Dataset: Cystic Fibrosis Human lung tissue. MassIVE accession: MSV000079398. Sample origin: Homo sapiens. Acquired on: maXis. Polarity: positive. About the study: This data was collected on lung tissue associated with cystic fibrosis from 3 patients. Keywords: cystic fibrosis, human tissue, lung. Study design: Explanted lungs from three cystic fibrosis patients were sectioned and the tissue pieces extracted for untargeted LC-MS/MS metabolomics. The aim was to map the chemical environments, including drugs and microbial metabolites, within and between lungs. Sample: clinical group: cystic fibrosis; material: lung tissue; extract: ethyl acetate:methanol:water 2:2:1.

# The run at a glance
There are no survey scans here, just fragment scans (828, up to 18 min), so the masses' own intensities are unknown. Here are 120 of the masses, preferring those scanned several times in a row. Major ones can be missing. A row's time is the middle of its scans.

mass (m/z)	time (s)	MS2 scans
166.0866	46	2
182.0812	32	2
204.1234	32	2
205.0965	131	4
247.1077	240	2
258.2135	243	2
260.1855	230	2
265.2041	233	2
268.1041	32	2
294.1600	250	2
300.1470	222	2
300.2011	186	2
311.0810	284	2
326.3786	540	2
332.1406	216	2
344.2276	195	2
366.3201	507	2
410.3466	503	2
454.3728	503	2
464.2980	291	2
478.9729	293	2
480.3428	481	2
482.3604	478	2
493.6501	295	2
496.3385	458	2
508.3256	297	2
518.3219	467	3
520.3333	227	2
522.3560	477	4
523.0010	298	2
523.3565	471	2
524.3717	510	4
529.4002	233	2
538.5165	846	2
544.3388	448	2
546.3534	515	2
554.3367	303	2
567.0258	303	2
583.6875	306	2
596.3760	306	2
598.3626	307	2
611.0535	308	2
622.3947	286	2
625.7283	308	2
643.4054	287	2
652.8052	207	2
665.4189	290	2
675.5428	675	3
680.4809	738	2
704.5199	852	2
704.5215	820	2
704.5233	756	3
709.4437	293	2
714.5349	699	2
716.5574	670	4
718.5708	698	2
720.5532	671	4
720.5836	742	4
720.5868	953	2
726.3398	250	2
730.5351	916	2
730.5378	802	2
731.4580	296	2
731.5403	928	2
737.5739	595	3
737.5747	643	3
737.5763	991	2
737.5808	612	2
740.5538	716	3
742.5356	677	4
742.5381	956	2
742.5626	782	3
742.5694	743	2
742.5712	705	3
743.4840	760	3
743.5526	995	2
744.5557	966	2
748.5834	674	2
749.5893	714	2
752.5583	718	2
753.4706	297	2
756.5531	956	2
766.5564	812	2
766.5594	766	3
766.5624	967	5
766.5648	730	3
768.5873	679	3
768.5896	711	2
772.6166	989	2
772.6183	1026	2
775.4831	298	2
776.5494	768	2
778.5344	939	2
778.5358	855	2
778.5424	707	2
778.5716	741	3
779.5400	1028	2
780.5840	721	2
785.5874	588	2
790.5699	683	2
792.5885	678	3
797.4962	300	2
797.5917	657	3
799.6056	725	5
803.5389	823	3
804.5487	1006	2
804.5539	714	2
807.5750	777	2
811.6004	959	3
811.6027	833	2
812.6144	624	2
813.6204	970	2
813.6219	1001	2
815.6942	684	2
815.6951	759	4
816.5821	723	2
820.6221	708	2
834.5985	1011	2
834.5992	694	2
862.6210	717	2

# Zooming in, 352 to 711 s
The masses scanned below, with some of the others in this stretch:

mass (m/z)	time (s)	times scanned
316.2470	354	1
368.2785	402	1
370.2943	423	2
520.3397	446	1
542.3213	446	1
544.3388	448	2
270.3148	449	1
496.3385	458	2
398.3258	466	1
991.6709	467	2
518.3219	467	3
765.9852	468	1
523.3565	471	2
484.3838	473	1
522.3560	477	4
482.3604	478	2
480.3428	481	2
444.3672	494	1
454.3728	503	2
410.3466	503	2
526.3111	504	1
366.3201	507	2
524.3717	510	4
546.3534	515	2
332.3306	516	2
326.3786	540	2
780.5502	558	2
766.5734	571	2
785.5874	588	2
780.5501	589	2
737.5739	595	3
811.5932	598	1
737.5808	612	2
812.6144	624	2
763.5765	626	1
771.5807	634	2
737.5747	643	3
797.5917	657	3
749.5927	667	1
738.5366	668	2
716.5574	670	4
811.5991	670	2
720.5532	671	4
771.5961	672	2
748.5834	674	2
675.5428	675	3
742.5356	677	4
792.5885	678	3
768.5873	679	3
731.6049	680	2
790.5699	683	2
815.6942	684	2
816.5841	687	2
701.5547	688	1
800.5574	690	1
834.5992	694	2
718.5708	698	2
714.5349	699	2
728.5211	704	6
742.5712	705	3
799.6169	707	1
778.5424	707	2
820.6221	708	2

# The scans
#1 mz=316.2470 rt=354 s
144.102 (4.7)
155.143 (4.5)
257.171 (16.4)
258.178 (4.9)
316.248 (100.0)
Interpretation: Best ion formula, uncertain: C17H34NO4+. A better scan would help confirm this.

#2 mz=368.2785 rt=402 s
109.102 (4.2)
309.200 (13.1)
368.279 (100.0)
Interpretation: Composition C21H38NO4+; not identified further. A better scan would help confirm this.

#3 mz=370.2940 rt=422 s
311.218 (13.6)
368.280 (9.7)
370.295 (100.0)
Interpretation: Composition C21H40NO4+; not identified further. A better scan would help confirm this.

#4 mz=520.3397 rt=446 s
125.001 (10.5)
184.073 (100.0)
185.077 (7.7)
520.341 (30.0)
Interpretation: Ion C26H51NO7P+, likely [M+H]+ of C26H50NO7P; structure open.

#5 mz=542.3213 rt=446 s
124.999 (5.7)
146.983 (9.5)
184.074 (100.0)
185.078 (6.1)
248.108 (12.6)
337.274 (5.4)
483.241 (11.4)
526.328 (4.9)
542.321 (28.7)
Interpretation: Elutes with scan 4, and together they fit one molecule, C26H50NO7P, as [M+H]+ there and [M+Na]+ here. That would make the ion C26H50NNaO7P+.
Peak formulas, by exact mass: 146.983 C2H5NaO4P+; 337.274 C21H37O3+; 542.321 C26H50NNaO7P+ precursor

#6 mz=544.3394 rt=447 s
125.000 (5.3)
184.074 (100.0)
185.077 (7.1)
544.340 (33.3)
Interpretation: Tentatively the lipid LPC 20:4 (C28H50NO7P, [M+H]+).

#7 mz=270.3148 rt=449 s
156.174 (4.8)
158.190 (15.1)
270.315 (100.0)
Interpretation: Composition C18H40N+; not identified further. Possibly formed in the source.
Peak formulas, by exact mass: 156.174 C10H22N+; 158.190 C10H24N+; 270.315 C18H40N+ precursor

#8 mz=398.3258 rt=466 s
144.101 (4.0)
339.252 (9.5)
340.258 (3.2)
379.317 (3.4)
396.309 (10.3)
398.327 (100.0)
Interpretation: Best ion formula, uncertain: C23H44NO4+. Class: Fatty Acyls.
Peak formulas, by exact mass: 144.101 C7H14NO2+; 339.252 C20H35O4+; 398.327 C23H44NO4+ precursor

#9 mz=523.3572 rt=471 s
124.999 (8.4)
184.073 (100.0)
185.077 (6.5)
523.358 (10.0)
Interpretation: Composition C26H53NO7P+; not identified further. Class: Glycerophospholipids. The selected precursor is its M+1 isotope peak.

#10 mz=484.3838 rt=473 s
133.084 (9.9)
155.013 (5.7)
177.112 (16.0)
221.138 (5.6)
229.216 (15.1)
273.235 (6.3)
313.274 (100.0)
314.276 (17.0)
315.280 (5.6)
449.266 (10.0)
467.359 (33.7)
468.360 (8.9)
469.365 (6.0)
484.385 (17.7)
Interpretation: Best ion formula, uncertain: C24H54NO8+. A better scan would help confirm this. Some main peaks are unassigned, so the spectrum may be mixed.

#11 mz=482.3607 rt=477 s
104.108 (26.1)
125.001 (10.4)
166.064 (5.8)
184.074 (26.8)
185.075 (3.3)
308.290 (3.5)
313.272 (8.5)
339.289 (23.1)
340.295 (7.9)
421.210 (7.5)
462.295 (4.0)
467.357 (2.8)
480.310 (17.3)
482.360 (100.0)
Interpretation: Tentatively the lipid LPC O-16:0 (C24H52NO6P, [M+H]+).
Peak formulas, by exact mass: 104.108 C5H14NO+; 313.272 C19H37O3+; 339.289 C21H39O3+; 482.360 C24H53NO6P+ precursor

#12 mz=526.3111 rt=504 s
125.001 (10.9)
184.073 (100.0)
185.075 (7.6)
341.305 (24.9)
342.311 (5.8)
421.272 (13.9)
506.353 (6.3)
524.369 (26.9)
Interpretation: Likely the lipid LPS 18:0 (C24H48NO9P, [M+H]+).
Peak formulas, by exact mass: 341.305 C21H41O3+; 421.272 C21H42O6P+

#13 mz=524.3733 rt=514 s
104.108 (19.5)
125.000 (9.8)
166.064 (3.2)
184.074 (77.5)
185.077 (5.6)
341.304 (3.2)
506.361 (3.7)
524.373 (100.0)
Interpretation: lysophosphatidylcholine; LPC 18:0; C26H54NO7P; [M+H]+. The spectrum gives chain length, not branching or attachment site.
Peak formulas, by exact mass: 104.108 C5H14NO+; 166.064 C5H13NO3P+; 341.304 C21H41O3+; 506.361 C26H53NO6P+; 524.373 C26H55NO7P+ precursor

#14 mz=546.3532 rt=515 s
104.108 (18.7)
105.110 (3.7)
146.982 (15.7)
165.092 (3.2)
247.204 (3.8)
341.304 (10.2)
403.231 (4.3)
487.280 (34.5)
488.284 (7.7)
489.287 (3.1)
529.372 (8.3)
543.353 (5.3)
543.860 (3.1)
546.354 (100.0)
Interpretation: Comes out with scan 13, and together they fit one molecule, C26H54NO7P, as [M+H]+ there and [M+Na]+ here. Tentatively the lipid LPC 18:0 (C26H54NO7P, [M+Na]+).
Peak formulas, by exact mass: 104.108 C5H14NO+; 146.982 C2H5NaO4P+; 165.092 C10H13O2+; 341.304 C21H41O3+; 487.280 C23H45NaO7P+; 546.354 C26H54NNaO7P+ precursor

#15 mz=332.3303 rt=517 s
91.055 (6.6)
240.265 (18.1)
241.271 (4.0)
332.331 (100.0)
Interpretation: Composition C23H42N+; not identified further. A better scan would help confirm this.

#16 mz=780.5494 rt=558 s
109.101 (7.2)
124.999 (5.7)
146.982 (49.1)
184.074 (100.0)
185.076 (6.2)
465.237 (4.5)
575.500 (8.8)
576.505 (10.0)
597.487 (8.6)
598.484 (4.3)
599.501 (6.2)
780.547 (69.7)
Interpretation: Best ion formula, uncertain: C42H80NNaO8P+.
Peak formulas, by exact mass: 109.101 C8H13+; 146.982 C2H5NaO4P+; 465.237 C23H39NaO6P+; 780.547 C42H80NNaO8P+ precursor

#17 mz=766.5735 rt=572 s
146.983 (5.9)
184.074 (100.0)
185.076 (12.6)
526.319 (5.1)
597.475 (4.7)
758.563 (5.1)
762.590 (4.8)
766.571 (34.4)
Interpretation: Composition C44H81NO7P+; not identified further. Class: Glycerophospholipids. A better scan would help confirm this.
Peak formulas, by exact mass: 146.983 C4H4O4P+; 766.571 C44H81NO7P+ precursor

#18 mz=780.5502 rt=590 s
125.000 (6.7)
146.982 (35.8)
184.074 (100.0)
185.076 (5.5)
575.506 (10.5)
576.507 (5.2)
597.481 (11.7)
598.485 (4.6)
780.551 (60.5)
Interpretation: Best ion formula, uncertain: C42H80NNaO8P+.
Peak formulas, by exact mass: 146.982 C2H5NaO4P+; 780.551 C42H80NNaO8P+ precursor

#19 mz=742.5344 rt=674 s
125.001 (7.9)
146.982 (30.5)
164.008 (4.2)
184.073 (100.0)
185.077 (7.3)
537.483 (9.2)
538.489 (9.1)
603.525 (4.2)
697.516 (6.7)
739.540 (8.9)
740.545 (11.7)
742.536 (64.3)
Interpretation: Best ion formula, uncertain: C39H78NNaO8P+. A better scan would help confirm this.
Peak formulas, by exact mass: 146.982 C2H5NaO4P+; 164.008 C2H8NNaO4P+; 697.516 C38H75NaO7P+; 742.536 C39H78NNaO8P+ precursor

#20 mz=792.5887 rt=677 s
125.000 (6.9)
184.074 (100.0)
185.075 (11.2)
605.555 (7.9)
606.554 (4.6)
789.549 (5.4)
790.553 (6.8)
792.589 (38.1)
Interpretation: Likely the lipid PC O-38:6 (C46H82NO7P, [M+H]+).
Peak formulas, by exact mass: 606.554 C35H77NO4P+; 792.589 C46H83NO7P+ precursor

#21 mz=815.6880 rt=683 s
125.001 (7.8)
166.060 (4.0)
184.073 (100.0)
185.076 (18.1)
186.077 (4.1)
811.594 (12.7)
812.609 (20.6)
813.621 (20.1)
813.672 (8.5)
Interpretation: Best ion formula, uncertain: C47H94N2O6P+. The selected precursor is its M+2 isotope peak.

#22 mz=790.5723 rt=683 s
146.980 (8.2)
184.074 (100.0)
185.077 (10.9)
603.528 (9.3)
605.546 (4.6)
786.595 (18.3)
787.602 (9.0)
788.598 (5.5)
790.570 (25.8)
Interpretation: Best ion formula, uncertain: C44H82NNaO7P+.

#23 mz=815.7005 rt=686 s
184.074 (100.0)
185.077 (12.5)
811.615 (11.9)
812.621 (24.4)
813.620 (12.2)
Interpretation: Ion C47H96N2O6P+, likely [M+H]+ of C47H95N2O6P; structure open. A better scan would help confirm this.

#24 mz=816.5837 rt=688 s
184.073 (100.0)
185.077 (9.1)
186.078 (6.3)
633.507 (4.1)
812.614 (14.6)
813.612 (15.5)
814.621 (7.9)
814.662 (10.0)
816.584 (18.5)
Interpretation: Best ion formula, uncertain: C46H84NNaO7P+. A better scan would help confirm this.

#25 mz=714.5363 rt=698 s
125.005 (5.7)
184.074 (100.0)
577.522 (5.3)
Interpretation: Best ion formula, uncertain: C38H78NNaO7P+. This ion alone may not settle the call.
Peak formulas, by exact mass: 577.522 C37H69O4+

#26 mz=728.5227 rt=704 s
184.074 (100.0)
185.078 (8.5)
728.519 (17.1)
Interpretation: Ion C40H75NO8P+, likely [M+H]+ of C40H74NO8P; structure open. Class: Glycerophospholipids.

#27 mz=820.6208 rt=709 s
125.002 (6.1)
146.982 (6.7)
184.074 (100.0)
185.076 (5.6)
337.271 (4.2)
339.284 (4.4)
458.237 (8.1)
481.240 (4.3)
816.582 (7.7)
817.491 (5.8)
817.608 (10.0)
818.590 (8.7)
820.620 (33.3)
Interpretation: [M+H]+ of PC O-40:6, C48H86NO7P.

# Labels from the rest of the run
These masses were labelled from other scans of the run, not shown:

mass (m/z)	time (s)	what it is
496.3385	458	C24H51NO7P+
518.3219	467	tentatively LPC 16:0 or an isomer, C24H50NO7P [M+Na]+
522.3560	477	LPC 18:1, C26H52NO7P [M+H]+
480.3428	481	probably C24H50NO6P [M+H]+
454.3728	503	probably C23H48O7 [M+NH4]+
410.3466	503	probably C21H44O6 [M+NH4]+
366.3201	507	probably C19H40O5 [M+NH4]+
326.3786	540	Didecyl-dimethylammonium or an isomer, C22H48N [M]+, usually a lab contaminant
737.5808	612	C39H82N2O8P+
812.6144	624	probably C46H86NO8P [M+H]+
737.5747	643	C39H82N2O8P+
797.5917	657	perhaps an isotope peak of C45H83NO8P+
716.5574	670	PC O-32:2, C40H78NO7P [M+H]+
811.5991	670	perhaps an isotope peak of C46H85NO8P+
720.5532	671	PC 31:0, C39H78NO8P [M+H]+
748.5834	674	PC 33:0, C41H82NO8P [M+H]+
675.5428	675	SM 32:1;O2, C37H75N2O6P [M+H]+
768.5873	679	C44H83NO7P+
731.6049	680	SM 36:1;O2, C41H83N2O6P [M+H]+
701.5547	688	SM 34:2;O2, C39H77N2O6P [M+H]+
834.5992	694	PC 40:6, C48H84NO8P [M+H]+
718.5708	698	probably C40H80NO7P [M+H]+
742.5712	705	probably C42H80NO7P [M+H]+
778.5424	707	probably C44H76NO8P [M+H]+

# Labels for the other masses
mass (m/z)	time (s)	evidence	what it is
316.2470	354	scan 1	tentatively C17H34NO4+
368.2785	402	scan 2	probably C21H38NO4+
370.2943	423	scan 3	probably C21H40NO4+
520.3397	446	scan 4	probably C26H50NO7P [M+H]+
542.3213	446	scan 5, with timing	probably [M+Na]+ of the molecule that gives 520.3397 (C26H50NO7P)
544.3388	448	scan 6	tentatively LPC 20:4, C28H50NO7P [M+H]+
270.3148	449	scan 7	C18H40N+
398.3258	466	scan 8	tentatively C23H44NO4+
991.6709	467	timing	probably [2M+H]+ of the molecule that gives 518.3219 (tentatively LPC 16:0 or an isomer)
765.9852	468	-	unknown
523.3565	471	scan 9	perhaps an isotope peak of C26H53NO7P+
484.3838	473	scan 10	tentatively C24H54NO8+ (the spectrum may be mixed)
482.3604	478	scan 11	tentatively LPC O-16:0, C24H52NO6P [M+H]+
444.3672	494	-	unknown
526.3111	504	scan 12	likely LPS 18:0, C24H48NO9P [M+H]+
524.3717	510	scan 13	LPC 18:0, C26H54NO7P [M+H]+
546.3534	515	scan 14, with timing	probably [M+Na]+ of the molecule that gives 524.3717 (LPC 18:0)
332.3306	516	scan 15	probably C23H42N+
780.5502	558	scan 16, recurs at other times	tentatively C42H80NNaO8P+ (perhaps background, or a peak's tail)
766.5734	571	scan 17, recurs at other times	probably C44H81NO7P+ (perhaps background, or a peak's tail)
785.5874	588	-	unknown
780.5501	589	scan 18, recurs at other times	tentatively C42H80NNaO8P+ (perhaps background, or a peak's tail)
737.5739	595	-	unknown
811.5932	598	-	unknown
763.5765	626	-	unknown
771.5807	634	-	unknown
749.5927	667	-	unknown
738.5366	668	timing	probably [M+Na]+ of the molecule that gives 716.5574 (PC O-32:2)
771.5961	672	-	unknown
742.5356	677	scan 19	tentatively C39H78NNaO8P+
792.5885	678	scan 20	likely PC O-38:6, C46H82NO7P [M+H]+
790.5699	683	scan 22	tentatively C44H82NNaO7P+
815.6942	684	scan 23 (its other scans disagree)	probably C47H95N2O6P [M+H]+
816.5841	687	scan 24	tentatively C46H84NNaO7P+
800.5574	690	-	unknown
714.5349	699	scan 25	tentatively C38H78NNaO7P+
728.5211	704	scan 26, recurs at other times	probably C40H74NO8P [M+H]+ (perhaps background, or a peak's tail)
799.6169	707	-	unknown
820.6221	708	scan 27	PC O-40:6, C48H86NO7P [M+H]+

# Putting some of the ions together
- At 446 s, 2 masses probably come from one molecule, C26H50NO7P: 520.3397 [M+H]+ and 542.3213 [M+Na]+.
- At 467 s, 2 masses probably come from one molecule, tentatively LPC 16:0 or an isomer (C24H50NO7P): 518.3219 [M+Na]+ and 991.6709 [2M+H]+.
- At 510 s, 2 masses probably come from one molecule, LPC 18:0 (C26H54NO7P): 524.3717 [M+H]+ and 546.3534 [M+Na]+.
- At 670 s, 2 masses probably come from one molecule, PC O-32:2 (C40H78NO7P): 716.5574 [M+H]+ and 738.5366 [M+Na]+.